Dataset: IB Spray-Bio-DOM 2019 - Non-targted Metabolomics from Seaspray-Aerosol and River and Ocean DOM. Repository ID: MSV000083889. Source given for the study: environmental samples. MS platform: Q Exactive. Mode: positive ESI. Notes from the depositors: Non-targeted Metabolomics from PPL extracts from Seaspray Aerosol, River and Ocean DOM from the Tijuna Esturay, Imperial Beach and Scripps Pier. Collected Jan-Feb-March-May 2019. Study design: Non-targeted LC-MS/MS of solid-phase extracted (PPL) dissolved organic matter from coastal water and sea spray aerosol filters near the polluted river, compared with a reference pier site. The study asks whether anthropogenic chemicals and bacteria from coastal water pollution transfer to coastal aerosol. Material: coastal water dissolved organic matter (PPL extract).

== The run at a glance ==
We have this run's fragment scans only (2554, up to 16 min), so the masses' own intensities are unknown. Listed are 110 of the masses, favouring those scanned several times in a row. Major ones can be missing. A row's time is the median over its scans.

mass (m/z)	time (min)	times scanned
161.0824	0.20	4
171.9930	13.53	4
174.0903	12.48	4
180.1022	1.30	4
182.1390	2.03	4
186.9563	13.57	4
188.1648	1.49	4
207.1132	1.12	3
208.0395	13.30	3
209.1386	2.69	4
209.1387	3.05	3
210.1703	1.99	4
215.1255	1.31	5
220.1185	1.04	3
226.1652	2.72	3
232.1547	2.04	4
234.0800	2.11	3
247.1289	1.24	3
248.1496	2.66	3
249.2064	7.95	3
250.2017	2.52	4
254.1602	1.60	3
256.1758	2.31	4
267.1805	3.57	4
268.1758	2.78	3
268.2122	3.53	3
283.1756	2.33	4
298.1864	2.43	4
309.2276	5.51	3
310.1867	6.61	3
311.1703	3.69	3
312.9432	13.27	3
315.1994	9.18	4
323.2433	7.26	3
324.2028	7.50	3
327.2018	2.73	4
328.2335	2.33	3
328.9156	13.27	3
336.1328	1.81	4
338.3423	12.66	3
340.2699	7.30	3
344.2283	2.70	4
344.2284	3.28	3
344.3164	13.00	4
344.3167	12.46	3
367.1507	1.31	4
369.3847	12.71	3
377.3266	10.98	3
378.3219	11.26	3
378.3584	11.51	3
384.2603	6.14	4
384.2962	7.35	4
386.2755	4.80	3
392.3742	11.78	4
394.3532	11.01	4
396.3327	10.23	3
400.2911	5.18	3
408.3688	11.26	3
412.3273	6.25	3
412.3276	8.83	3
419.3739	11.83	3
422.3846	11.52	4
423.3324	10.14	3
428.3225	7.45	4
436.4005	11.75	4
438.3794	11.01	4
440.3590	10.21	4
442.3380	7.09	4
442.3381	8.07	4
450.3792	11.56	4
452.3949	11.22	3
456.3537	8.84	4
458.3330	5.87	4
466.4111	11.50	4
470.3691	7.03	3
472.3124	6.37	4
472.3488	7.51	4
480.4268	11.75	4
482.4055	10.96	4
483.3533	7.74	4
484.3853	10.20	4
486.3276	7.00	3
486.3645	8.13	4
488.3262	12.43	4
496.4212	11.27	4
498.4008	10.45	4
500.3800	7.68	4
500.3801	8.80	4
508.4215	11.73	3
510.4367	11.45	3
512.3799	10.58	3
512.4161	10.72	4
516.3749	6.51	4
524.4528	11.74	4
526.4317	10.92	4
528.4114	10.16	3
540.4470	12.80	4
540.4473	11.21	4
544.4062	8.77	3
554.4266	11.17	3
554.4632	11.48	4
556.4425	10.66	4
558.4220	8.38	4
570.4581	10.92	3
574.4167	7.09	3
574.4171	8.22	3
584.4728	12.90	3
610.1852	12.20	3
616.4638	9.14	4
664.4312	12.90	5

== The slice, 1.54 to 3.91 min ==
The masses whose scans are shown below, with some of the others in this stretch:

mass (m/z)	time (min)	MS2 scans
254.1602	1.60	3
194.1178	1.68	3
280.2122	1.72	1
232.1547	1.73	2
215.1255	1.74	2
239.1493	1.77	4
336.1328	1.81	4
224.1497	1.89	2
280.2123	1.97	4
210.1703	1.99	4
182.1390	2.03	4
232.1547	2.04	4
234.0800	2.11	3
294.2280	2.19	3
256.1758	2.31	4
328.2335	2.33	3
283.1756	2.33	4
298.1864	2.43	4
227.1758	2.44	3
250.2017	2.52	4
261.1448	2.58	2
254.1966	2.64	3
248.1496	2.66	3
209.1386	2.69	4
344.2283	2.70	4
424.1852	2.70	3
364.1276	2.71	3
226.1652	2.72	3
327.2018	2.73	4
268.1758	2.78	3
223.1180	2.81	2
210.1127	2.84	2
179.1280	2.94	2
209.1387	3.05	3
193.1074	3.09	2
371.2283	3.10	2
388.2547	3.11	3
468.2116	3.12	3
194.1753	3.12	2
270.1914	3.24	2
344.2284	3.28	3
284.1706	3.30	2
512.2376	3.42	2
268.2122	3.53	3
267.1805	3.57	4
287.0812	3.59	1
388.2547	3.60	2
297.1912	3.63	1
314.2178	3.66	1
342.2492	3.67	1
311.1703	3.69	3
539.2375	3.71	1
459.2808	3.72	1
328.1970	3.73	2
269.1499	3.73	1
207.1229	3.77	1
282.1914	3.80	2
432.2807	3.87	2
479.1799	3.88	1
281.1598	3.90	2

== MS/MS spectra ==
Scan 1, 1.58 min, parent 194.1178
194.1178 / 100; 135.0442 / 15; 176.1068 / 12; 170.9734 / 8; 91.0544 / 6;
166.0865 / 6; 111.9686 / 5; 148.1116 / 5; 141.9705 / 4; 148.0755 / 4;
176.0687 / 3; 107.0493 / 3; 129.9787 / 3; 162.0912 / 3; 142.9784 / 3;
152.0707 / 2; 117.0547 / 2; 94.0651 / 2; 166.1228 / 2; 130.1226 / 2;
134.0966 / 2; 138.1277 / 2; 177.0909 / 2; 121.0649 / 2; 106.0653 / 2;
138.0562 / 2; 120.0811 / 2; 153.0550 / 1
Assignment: Ion formula C11H16NO2+; adduct and structure open. Confidence 0.98.
Annotated peaks:
- m/z 194.1178 C11H16NO2+ (precursor)
- m/z 177.0909 C11H13O2+ loss of NH3
- m/z 176.1068 C11H14NO+ loss of H2O
- m/z 166.1228 C10H16NO+ loss of CO
- m/z 166.0865 C9H12NO2+ loss of C2H4
- m/z 162.0912 C10H12NO+ loss of CH4O
- m/z 152.0707 C8H10NO2+ loss of C3H6
- m/z 148.1116 C10H14N+ loss of CH2O2
- m/z 148.0755 C9H10NO+ loss of C2H6O
- m/z 138.1277 C9H16N+ loss of C2O2
- m/z 135.0442 C8H7O2+ loss of C3H9N
- m/z 134.0966 C9H12N+ loss of C2H4O2
- m/z 121.0649 C8H9O+ loss of C3H7NO
- m/z 120.0811 C8H10N+ loss of C3H6O2
- m/z 107.0493 C7H7O+ loss of C4H9NO
- m/z 106.0653 C7H8N+ loss of C4H8O2
- m/z 94.0651 C6H8N+
- m/z 91.0544 C7H7+

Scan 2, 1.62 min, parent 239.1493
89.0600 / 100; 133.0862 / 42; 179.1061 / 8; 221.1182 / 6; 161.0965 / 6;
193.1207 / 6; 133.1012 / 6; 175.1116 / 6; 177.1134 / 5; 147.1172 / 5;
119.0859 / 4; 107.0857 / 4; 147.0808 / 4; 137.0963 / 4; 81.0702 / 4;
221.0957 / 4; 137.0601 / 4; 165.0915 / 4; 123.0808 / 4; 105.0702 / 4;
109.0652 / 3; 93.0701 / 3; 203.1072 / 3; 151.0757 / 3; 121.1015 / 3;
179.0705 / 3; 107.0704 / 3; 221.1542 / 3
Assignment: Ion formula C10H23O6+; adduct and structure open. Confidence 1.00. Likely class: Organooxygen compounds. Possibly formed in the source.
Annotated peaks:
- m/z 177.1134 C8H17O4+ loss of C2H6O2
- m/z 119.0859 C9H11+
- m/z 107.0857 C8H11+
- m/z 89.0600 C4H9O2+

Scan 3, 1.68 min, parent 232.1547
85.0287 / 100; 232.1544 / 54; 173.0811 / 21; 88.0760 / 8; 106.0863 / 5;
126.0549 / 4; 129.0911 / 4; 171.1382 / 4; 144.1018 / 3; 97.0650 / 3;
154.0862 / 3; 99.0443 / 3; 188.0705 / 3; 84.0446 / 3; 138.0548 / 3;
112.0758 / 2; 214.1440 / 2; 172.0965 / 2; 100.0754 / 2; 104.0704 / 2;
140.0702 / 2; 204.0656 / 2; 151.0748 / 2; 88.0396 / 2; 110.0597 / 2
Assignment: CAR 4:0, C11H21NO4, [M+H]+; acylcarnitine by its class-specific fragments. The spectrum gives chain length, not branching or attachment site.
Annotated peaks:
- m/z 232.1544 C11H22NO4+ (precursor)
- m/z 173.0811 C8H13O4+ loss of C3H9N
- m/z 126.0549 C6H8NO2+
- m/z 106.0863 C4H12NO2+
- m/z 88.0760 C4H10NO+
- m/z 85.0287 C4H5O2+

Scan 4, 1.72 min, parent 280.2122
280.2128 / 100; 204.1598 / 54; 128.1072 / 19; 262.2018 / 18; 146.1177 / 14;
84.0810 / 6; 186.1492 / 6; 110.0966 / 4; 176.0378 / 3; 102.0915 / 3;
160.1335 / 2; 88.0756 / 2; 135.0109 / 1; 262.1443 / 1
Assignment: C13H30NO5+; most likely C13H29NO5 as [M+H]+. No structure assigned. Confidence 0.80.
Annotated peaks:
- m/z 280.2128 C13H30NO5+ (precursor)
- m/z 262.2018 C13H28NO4+ loss of H2O
- m/z 204.1598 C10H22NO3+ loss of C3H8O2
- m/z 186.1492 C10H20NO2+
- m/z 146.1177 C7H16NO2+
- m/z 128.1072 C7H14NO+
- m/z 110.0966 C7H12N+
- m/z 102.0915 C5H12NO+
- m/z 84.0810 C5H10N+

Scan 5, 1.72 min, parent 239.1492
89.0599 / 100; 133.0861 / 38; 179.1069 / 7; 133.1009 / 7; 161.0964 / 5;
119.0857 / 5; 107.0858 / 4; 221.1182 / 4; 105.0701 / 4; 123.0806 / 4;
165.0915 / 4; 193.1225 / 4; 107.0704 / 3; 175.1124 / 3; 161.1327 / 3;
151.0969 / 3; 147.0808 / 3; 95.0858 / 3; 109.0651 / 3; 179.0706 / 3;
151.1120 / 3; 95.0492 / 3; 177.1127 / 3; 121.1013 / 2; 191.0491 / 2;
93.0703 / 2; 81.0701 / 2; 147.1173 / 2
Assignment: Ion formula C10H23O6+; adduct and structure open. Confidence 1.00. Likely class: Organooxygen compounds. Possibly formed in the source.
Annotated peaks:
- m/z 119.0857 C9H11+
- m/z 107.0858 C8H11+
- m/z 89.0599 C4H9O2+

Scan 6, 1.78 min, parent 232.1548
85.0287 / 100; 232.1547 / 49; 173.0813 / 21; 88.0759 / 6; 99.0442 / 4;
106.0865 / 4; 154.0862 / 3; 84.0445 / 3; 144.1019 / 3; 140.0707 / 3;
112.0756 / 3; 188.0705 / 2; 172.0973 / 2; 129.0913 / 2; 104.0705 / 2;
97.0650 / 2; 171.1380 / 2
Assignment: Level 3: CAR 4:0 | C11H21NO4 | [M+H]+. Branching and the place of the chain on the backbone are not determined.
Annotated peaks:
- m/z 232.1547 C11H22NO4+ (precursor)
- m/z 173.0813 C8H13O4+ loss of C3H9N
- m/z 99.0442 C5H7O2+
- m/z 88.0759 C4H10NO+
- m/z 85.0287 C4H5O2+

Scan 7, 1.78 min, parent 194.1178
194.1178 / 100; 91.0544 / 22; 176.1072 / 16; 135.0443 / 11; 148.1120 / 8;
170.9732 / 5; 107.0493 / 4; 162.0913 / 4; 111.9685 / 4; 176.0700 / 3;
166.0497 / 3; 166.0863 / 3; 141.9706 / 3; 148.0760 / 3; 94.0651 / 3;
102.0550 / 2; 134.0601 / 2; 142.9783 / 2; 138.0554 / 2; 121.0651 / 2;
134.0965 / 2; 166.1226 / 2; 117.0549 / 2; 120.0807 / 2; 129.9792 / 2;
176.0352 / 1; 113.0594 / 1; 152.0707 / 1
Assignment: C11H16NO2+; most likely C11H15NO2 as [M+H]+. No structure assigned. Confidence 0.81.
Annotated peaks:
- m/z 194.1178 C11H16NO2+ (precursor)
- m/z 176.1072 C11H14NO+ loss of H2O
- m/z 166.1226 C10H16NO+ loss of CO
- m/z 166.0863 C9H12NO2+ loss of C2H4
- m/z 162.0913 C10H12NO+ loss of CH4O
- m/z 152.0707 C8H10NO2+ loss of C3H6
- m/z 148.1120 C10H14N+ loss of CH2O2
- m/z 148.0760 C9H10NO+ loss of C2H6O
- m/z 138.0554 C7H8NO2+ loss of C4H8
- m/z 135.0443 C8H7O2+ loss of C3H9N
- m/z 134.0965 C9H12N+ loss of C2H4O2
- m/z 134.0601 C8H8NO+ loss of C3H8O
- m/z 121.0651 C8H9O+ loss of C3H7NO
- m/z 120.0807 C8H10N+ loss of C3H6O2
- m/z 113.0594 C6H9O2+ loss of C5H7N
- m/z 107.0493 C7H7O+ loss of C4H9NO
- m/z 102.0550 C4H8NO2+ loss of C7H8
- m/z 94.0651 C6H8N+
- m/z 91.0544 C7H7+

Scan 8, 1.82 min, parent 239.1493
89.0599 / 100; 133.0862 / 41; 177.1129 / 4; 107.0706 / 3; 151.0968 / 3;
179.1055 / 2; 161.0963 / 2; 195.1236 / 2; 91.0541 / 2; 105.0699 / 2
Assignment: Ion formula C10H23O6+; adduct and structure open. Confidence 1.00. Likely class: Organooxygen compounds. Possibly formed in the source.
Annotated peaks:
- m/z 89.0599 C4H9O2+

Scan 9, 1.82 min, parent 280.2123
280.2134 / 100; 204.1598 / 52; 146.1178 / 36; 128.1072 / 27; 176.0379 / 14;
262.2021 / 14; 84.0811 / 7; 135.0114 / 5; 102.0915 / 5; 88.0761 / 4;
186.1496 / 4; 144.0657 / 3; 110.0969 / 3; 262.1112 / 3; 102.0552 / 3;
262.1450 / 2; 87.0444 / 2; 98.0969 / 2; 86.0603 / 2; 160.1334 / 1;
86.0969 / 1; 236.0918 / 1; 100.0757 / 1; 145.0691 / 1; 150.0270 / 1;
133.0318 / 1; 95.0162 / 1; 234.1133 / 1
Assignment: Tentative composition C13H30NO5+. Confidence 0.82.
Annotated peaks:
- m/z 280.2134 C13H30NO5+ (precursor)
- m/z 262.2021 C13H28NO4+ loss of H2O
- m/z 204.1598 C10H22NO3+ loss of C3H8O2
- m/z 186.1496 C10H20NO2+
- m/z 146.1178 C7H16NO2+
- m/z 144.0657 C6H10NO3+
- m/z 128.1072 C7H14NO+
- m/z 110.0969 C7H12N+
- m/z 102.0915 C5H12NO+
- m/z 102.0552 C4H8NO2+
- m/z 88.0761 C4H10NO+
- m/z 84.0811 C5H10N+

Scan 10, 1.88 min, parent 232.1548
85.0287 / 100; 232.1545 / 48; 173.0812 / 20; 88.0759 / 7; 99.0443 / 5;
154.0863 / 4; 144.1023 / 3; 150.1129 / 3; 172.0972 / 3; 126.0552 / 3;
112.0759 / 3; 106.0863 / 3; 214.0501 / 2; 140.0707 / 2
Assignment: CAR 4:0, C11H21NO4, [M+H]+; acylcarnitine by its class-specific fragments.
Annotated peaks:
- m/z 232.1545 C11H22NO4+ (precursor)
- m/z 173.0812 C8H13O4+ loss of C3H9N
- m/z 99.0443 C5H7O2+
- m/z 88.0759 C4H10NO+
- m/z 85.0287 C4H5O2+

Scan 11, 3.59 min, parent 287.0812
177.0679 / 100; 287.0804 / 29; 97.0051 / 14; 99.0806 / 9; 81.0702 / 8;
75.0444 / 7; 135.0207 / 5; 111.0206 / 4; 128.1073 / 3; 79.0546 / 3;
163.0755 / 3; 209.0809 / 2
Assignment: [M+H]+ of C9H20O6P2, probably CCC1(COP(C)(=O)OC)COP(C)(=O)OC1. Confidence 0.75. Likely class: Organooxygen compounds.
Annotated peaks:
- m/z 287.0804 C9H21O6P2+ (precursor)
- m/z 177.0679 C7H14O3P+ (piece *CC1(CC)COP(C)(=O)OC1)
- m/z 135.0207 C4H8O3P+
- m/z 111.0206 C2H8O3P+
- m/z 99.0806 C6H11O+
- m/z 97.0051 CH6O3P+
- m/z 81.0702 C6H9+
- m/z 75.0444 C3H7O2+
Ranked candidates for C9H20O6P2 [M+H]+:
- CCC1(COP(C)(=O)OC)COP(C)(=O)OC1 0.75
- not listed 0.25

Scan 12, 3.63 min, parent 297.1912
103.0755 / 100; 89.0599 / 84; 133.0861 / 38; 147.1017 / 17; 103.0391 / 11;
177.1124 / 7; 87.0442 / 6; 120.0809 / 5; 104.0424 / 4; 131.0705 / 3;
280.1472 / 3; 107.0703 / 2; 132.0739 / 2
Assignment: [M+H]+ of C13H28O7, probably hexaethylene glycol monomethyl ether, COCCOCCOCCOCCOCCOCCO. Confidence 0.75. Likely class: Organooxygen compounds.
Annotated peaks:
- m/z 177.1124 C8H17O4+
- m/z 147.1017 C7H15O3+ (piece *CCOCCOCCOC)
- m/z 103.0755 C5H11O2+ (piece *CCOCCOC)
- m/z 103.0391 C4H7O3+
- m/z 89.0599 C4H9O2+
- m/z 87.0442 C4H7O2+
Ranked candidates for C13H28O7 [M+H]+:
- hexaethylene glycol monomethyl ether, COCCOCCOCCOCCOCCOCCO 0.75
- not listed 0.25

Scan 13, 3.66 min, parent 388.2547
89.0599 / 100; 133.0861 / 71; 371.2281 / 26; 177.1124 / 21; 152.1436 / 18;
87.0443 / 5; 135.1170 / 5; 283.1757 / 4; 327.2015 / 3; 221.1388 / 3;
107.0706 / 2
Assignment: Tentatively Octaethylene glycol, OCCOCCOCCOCCOCCOCCOCCOCCO (C16H34O9, [M+NH4]+). Confidence 0.59. Likely class: Organooxygen compounds.
Annotated peaks:
- m/z 371.2281 C16H35O9+ loss of NH3
- m/z 177.1124 C8H17O4+
- m/z 152.1436 C10H18N+
- m/z 135.1170 C10H15+
- m/z 89.0599 C4H9O2+
- m/z 87.0443 C4H7O2+
Ranked candidates for C16H34O9 [M+NH4]+:
- Octaethylene glycol, OCCOCCOCCOCCOCCOCCOCCOCCO 0.59
- not listed 0.41

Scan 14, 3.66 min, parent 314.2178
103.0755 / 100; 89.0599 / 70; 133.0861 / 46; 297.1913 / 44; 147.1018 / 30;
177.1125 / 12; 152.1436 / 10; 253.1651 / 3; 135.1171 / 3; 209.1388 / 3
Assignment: Comes out with scan 12, and the two masses fit one molecule, C13H28O7, as [M+H]+ there and [M+NH4]+ here. [M+NH4]+ of C13H28O7, probably hexaethylene glycol monomethyl ether, COCCOCCOCCOCCOCCOCCO. Confidence 0.80. Likely class: Organooxygen compounds.
Annotated peaks:
- m/z 297.1913 C13H29O7+ loss of NH3
- m/z 152.1436 C10H18N+
- m/z 147.1018 C7H15O3+ (piece *CCOCCOCCOC)
- m/z 103.0755 C5H11O2+ (piece *CCOCCOC)
- m/z 89.0599 C4H9O2+
Ranked candidates for C13H28O7 [M+NH4]+:
- hexaethylene glycol monomethyl ether, COCCOCCOCCOCCOCCOCCO 0.80
- not listed 0.20

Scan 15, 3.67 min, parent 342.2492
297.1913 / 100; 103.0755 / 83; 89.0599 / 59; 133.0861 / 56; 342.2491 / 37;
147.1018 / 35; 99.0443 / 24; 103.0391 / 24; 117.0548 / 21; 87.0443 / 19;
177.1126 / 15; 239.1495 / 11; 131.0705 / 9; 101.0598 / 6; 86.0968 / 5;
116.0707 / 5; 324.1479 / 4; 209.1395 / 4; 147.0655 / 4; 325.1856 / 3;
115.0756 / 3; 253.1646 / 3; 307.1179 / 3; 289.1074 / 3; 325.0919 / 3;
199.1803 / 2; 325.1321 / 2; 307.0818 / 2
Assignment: C15H36NO7+; most likely C15H32O7 as [M+NH4]+. No structure assigned. This scan alone may not settle the call. Confidence 0.75.
Annotated peaks:
- m/z 342.2491 C15H36NO7+ (precursor)
- m/z 297.1913 C13H29O7+ loss of C2H7N
- m/z 239.1495 C10H23O6+
- m/z 177.1126 C8H17O4+
- m/z 147.1018 C7H15O3+
- m/z 131.0705 C6H11O3+
- m/z 117.0548 C5H9O3+
- m/z 103.0755 C5H11O2+
- m/z 103.0391 C4H7O3+
- m/z 101.0598 C5H9O2+
- m/z 99.0443 C5H7O2+
- m/z 89.0599 C4H9O2+
- m/z 87.0443 C4H7O2+

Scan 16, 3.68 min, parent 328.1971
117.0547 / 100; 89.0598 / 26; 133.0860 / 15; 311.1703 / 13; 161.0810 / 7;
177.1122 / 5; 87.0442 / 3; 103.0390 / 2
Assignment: [M+NH4]+ of C13H26O8, probably COC(=O)COCCOCCOCCOCCOCCO. Confidence 0.73. Likely class: Carboxylic acids and derivatives.
Annotated peaks:
- m/z 311.1703 C13H27O8+ loss of NH3
- m/z 177.1122 C8H17O4+ (piece *CCOCCOCCOCCO)
- m/z 161.0810 C7H13O4+
- m/z 117.0547 C5H9O3+
- m/z 89.0598 C4H9O2+ (piece *CCOCCO)
Ranked candidates for C13H26O8 [M+NH4]+:
- COC(=O)COCCOCCOCCOCCOCCO 0.73
- not listed 0.27

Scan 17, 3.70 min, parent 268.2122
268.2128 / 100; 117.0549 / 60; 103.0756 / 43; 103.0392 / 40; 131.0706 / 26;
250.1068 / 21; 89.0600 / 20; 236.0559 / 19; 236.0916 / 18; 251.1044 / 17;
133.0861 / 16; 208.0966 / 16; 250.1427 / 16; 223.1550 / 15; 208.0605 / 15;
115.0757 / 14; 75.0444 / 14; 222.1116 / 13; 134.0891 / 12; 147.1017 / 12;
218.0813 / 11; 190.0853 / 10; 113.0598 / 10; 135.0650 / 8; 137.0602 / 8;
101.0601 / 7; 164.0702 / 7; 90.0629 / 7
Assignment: C12H30NO5+; most likely C12H26O5 as [M+NH4]+. No structure assigned. This scan alone may not settle the call. Confidence 0.78.
Annotated peaks:
- m/z 268.2128 C12H30NO5+ (precursor)
- m/z 223.1550 C10H23O5+ loss of C2H7N
- m/z 147.1017 C7H15O3+
- m/z 135.0650 C5H11O4+
- m/z 131.0706 C6H11O3+
- m/z 117.0549 C5H9O3+
- m/z 115.0757 C6H11O2+
- m/z 113.0598 C6H9O2+
- m/z 103.0756 C5H11O2+
- m/z 103.0392 C4H7O3+
- m/z 101.0601 C5H9O2+
- m/z 89.0600 C4H9O2+
- m/z 75.0444 C3H7O2+

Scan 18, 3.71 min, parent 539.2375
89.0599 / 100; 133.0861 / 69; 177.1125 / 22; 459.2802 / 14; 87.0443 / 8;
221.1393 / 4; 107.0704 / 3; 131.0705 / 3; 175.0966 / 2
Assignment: Tentatively O=S(=O)(O)OCCOCCOCCOCCOCCOCCOCCOCCOCCOCCO (C20H42O14S, [M+H]+). Confidence 0.63. Likely class: Organic sulfuric acids and derivatives.
Annotated peaks:
- m/z 459.2802 C20H43O11+ loss of SO3
- m/z 177.1125 C8H17O4+
- m/z 89.0599 C4H9O2+
- m/z 87.0443 C4H7O2+
Ranked candidates for C20H42O14S [M+H]+:
- O=S(=O)(O)OCCOCCOCCOCCOCCOCCOCCOCCOCCOCCO 0.63
- not listed 0.37

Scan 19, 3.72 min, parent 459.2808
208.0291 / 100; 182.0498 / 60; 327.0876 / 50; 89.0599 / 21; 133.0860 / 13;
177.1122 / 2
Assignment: Ion formula C20H43O11+; adduct and structure open.

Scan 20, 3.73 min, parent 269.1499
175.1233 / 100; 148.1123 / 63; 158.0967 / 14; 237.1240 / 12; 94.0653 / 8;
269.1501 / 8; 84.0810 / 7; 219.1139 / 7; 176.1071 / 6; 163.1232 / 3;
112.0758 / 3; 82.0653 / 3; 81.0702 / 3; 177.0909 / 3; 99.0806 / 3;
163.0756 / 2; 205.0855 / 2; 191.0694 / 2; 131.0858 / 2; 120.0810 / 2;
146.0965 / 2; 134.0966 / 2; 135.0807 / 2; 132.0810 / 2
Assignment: C13H21N2O4+; most likely C13H20N2O4 as [M+H]+. No structure assigned. Confidence 0.89. Likely class: Carboxylic acids and derivatives.
Annotated peaks:
- m/z 269.1501 C13H21N2O4+ (precursor)
- m/z 237.1240 C12H17N2O3+ loss of CH4O
- m/z 219.1139 C12H15N2O2+
- m/z 176.1071 C11H14NO+ loss of C2H7NO3
- m/z 175.1233 C11H15N2+ loss of C2H6O4
- m/z 158.0967 C11H12N+
- m/z 148.1123 C10H14N+
- m/z 94.0653 C6H8N+
- m/z 84.0810 C5H10N+
Ranked candidates for C13H20N2O4 [M+H]+:
- COCc1ccc(C=O)n1CCCCC(N)C(=O)O (in silico) 0.15
- COC(=O)C(N)CCCCn1c(C=O)ccc1CO (in silico) 0.05
- not listed 0.80

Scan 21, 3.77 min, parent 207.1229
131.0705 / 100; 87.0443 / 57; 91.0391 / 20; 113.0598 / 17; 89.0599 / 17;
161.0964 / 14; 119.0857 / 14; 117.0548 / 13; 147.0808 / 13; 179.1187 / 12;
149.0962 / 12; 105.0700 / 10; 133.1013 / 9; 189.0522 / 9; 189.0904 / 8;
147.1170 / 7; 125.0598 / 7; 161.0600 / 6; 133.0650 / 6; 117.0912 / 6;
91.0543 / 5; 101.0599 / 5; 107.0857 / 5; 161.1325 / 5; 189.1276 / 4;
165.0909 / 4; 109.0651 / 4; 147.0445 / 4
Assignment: C9H19O5+; most likely C9H18O5 as [M+H]+. No structure assigned. Confidence 0.86.
Annotated peaks:
- m/z 131.0705 C6H11O3+ loss of C3H8O2
- m/z 125.0598 C7H9O2+
- m/z 117.0912 C6H13O2+ loss of C3H6O3
- m/z 117.0548 C5H9O3+ loss of C4H10O2
- m/z 113.0598 C6H9O2+
- m/z 109.0651 C7H9O+
- m/z 107.0857 C8H11+
- m/z 105.0700 C8H9+
- m/z 101.0599 C5H9O2+
- m/z 91.0543 C7H7+
- m/z 91.0391 C3H7O3+
- m/z 89.0599 C4H9O2+
- m/z 87.0443 C4H7O2+

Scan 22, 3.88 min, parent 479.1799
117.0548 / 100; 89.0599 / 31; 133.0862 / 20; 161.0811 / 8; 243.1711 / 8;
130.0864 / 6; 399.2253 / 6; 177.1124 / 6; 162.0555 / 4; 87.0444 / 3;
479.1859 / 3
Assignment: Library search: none. Formula candidates: C24H28N2NaO7+ 0.09. Low-mass fragments fit 161.0811 C7H13O4+, 130.0864 C6H12NO2+, 117.0548 C5H9O3+, 89.0599 C4H9O2+.

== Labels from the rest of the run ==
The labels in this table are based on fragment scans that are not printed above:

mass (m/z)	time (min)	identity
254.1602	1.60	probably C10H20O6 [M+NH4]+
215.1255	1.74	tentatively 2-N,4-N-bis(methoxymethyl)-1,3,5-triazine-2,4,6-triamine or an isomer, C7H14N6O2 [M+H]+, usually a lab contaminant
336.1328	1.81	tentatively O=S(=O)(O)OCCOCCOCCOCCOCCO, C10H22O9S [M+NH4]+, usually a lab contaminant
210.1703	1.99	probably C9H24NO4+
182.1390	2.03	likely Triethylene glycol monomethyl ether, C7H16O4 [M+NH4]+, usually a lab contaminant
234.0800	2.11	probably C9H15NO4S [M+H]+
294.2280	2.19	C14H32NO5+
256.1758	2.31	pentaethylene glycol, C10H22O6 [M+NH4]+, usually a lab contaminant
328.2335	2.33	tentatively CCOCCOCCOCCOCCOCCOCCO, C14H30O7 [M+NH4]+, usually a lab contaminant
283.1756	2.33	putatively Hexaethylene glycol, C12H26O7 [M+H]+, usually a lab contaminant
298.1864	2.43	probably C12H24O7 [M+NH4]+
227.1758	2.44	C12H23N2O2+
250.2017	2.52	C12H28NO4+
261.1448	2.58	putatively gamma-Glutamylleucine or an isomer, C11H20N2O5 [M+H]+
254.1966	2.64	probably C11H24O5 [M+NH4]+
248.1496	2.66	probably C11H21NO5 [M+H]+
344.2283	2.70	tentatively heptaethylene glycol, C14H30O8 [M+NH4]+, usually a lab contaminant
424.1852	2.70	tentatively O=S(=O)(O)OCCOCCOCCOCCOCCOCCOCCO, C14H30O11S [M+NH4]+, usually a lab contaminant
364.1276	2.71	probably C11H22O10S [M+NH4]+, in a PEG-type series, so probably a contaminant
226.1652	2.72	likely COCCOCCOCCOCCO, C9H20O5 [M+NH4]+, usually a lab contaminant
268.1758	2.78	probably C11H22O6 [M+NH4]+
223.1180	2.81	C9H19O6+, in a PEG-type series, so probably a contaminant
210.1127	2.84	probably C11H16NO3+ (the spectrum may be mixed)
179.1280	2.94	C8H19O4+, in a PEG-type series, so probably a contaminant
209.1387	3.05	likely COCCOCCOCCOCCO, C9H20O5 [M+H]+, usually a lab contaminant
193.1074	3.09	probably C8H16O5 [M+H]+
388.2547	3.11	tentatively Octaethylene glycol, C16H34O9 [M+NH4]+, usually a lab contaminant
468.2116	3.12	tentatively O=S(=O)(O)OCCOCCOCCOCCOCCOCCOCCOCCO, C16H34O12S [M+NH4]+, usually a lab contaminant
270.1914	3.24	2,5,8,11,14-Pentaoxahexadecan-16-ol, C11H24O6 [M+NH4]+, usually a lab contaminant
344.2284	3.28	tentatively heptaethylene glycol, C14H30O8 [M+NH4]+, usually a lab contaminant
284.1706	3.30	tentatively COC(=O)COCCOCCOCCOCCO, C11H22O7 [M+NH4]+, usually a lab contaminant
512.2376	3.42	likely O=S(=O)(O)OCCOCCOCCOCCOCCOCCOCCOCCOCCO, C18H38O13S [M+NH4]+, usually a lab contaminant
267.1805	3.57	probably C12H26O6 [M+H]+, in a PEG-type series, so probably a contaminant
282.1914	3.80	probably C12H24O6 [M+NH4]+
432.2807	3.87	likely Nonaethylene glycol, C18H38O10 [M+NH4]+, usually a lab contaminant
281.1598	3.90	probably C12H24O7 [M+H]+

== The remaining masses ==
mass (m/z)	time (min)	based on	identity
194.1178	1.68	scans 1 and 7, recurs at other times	probably C11H15NO2 [M+H]+ (perhaps background, or a peak's tail)
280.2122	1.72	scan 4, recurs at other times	probably C13H29NO5 [M+H]+ (perhaps background, or a peak's tail)
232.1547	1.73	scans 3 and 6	CAR 4:0, C11H21NO4 [M+H]+
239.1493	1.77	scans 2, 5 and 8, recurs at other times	C10H23O6+ (perhaps background, or a peak's tail)
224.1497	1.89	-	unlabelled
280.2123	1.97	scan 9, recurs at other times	tentatively C13H30NO5+ (perhaps background, or a peak's tail)
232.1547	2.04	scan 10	CAR 4:0, C11H21NO4 [M+H]+
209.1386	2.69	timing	probably [M+H]+ of the molecule that gives 226.1652 (likely COCCOCCOCCOCCO), usually a lab contaminant
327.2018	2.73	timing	probably [M+H]+ of the molecule that gives 344.2283 (tentatively heptaethylene glycol), usually a lab contaminant
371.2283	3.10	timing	probably [M+H]+ of the molecule that gives 388.2547 (tentatively Octaethylene glycol), usually a lab contaminant
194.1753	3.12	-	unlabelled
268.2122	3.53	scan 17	probably C12H26O5 [M+NH4]+
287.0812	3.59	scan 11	likely CCC1(COP(C)(=O)OC)COP(C)(=O)OC1, C9H20O6P2 [M+H]+, usually a lab contaminant
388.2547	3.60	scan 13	tentatively Octaethylene glycol, C16H34O9 [M+NH4]+, usually a lab contaminant
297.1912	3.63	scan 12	likely hexaethylene glycol monomethyl ether, C13H28O7 [M+H]+, usually a lab contaminant
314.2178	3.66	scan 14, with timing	probably [M+NH4]+ of the molecule that gives 297.1912 (likely hexaethylene glycol monomethyl ether), usually a lab contaminant
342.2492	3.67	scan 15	probably C15H32O7 [M+NH4]+
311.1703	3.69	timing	probably [M+H]+ of the molecule that gives 328.1970 (likely COC(=O)COCCOCCOCCOCCOCCO), usually a lab contaminant
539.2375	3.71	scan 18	tentatively O=S(=O)(O)OCCOCCOCCOCCOCCOCCOCCOCCOCCOCCO, C20H42O14S [M+H]+, usually a lab contaminant
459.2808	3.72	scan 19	probably C20H43O11+, in a PEG-type series, so probably a contaminant
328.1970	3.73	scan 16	likely COC(=O)COCCOCCOCCOCCOCCO, C13H26O8 [M+NH4]+, usually a lab contaminant
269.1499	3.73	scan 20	probably C13H20N2O4 [M+H]+
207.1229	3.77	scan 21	probably C9H18O5 [M+H]+
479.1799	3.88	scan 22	unlabelled

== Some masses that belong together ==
- At 2.70 min, 2 masses probably come from one molecule, tentatively heptaethylene glycol (C14H30O8), usually a lab contaminant: 344.2283 [M+NH4]+ and 327.2018 [M+H]+.
- At 2.72 min, 2 masses probably come from one molecule, likely COCCOCCOCCOCCO (C9H20O5), usually a lab contaminant: 226.1652 [M+NH4]+ and 209.1386 [M+H]+.
- At 3.11 min, 2 masses probably come from one molecule, tentatively Octaethylene glycol (C16H34O9), usually a lab contaminant: 388.2547 [M+NH4]+ and 371.2283 [M+H]+.
- At 3.63 min, 2 masses probably come from one molecule, likely hexaethylene glycol monomethyl ether (C13H28O7), usually a lab contaminant: 297.1912 [M+H]+ and 314.2178 [M+NH4]+.
- At 3.73 min, 2 masses probably come from one molecule, likely COC(=O)COCCOCCOCCOCCOCCO (C13H26O8), usually a lab contaminant: 328.1970 [M+NH4]+ and 311.1703 [M+H]+.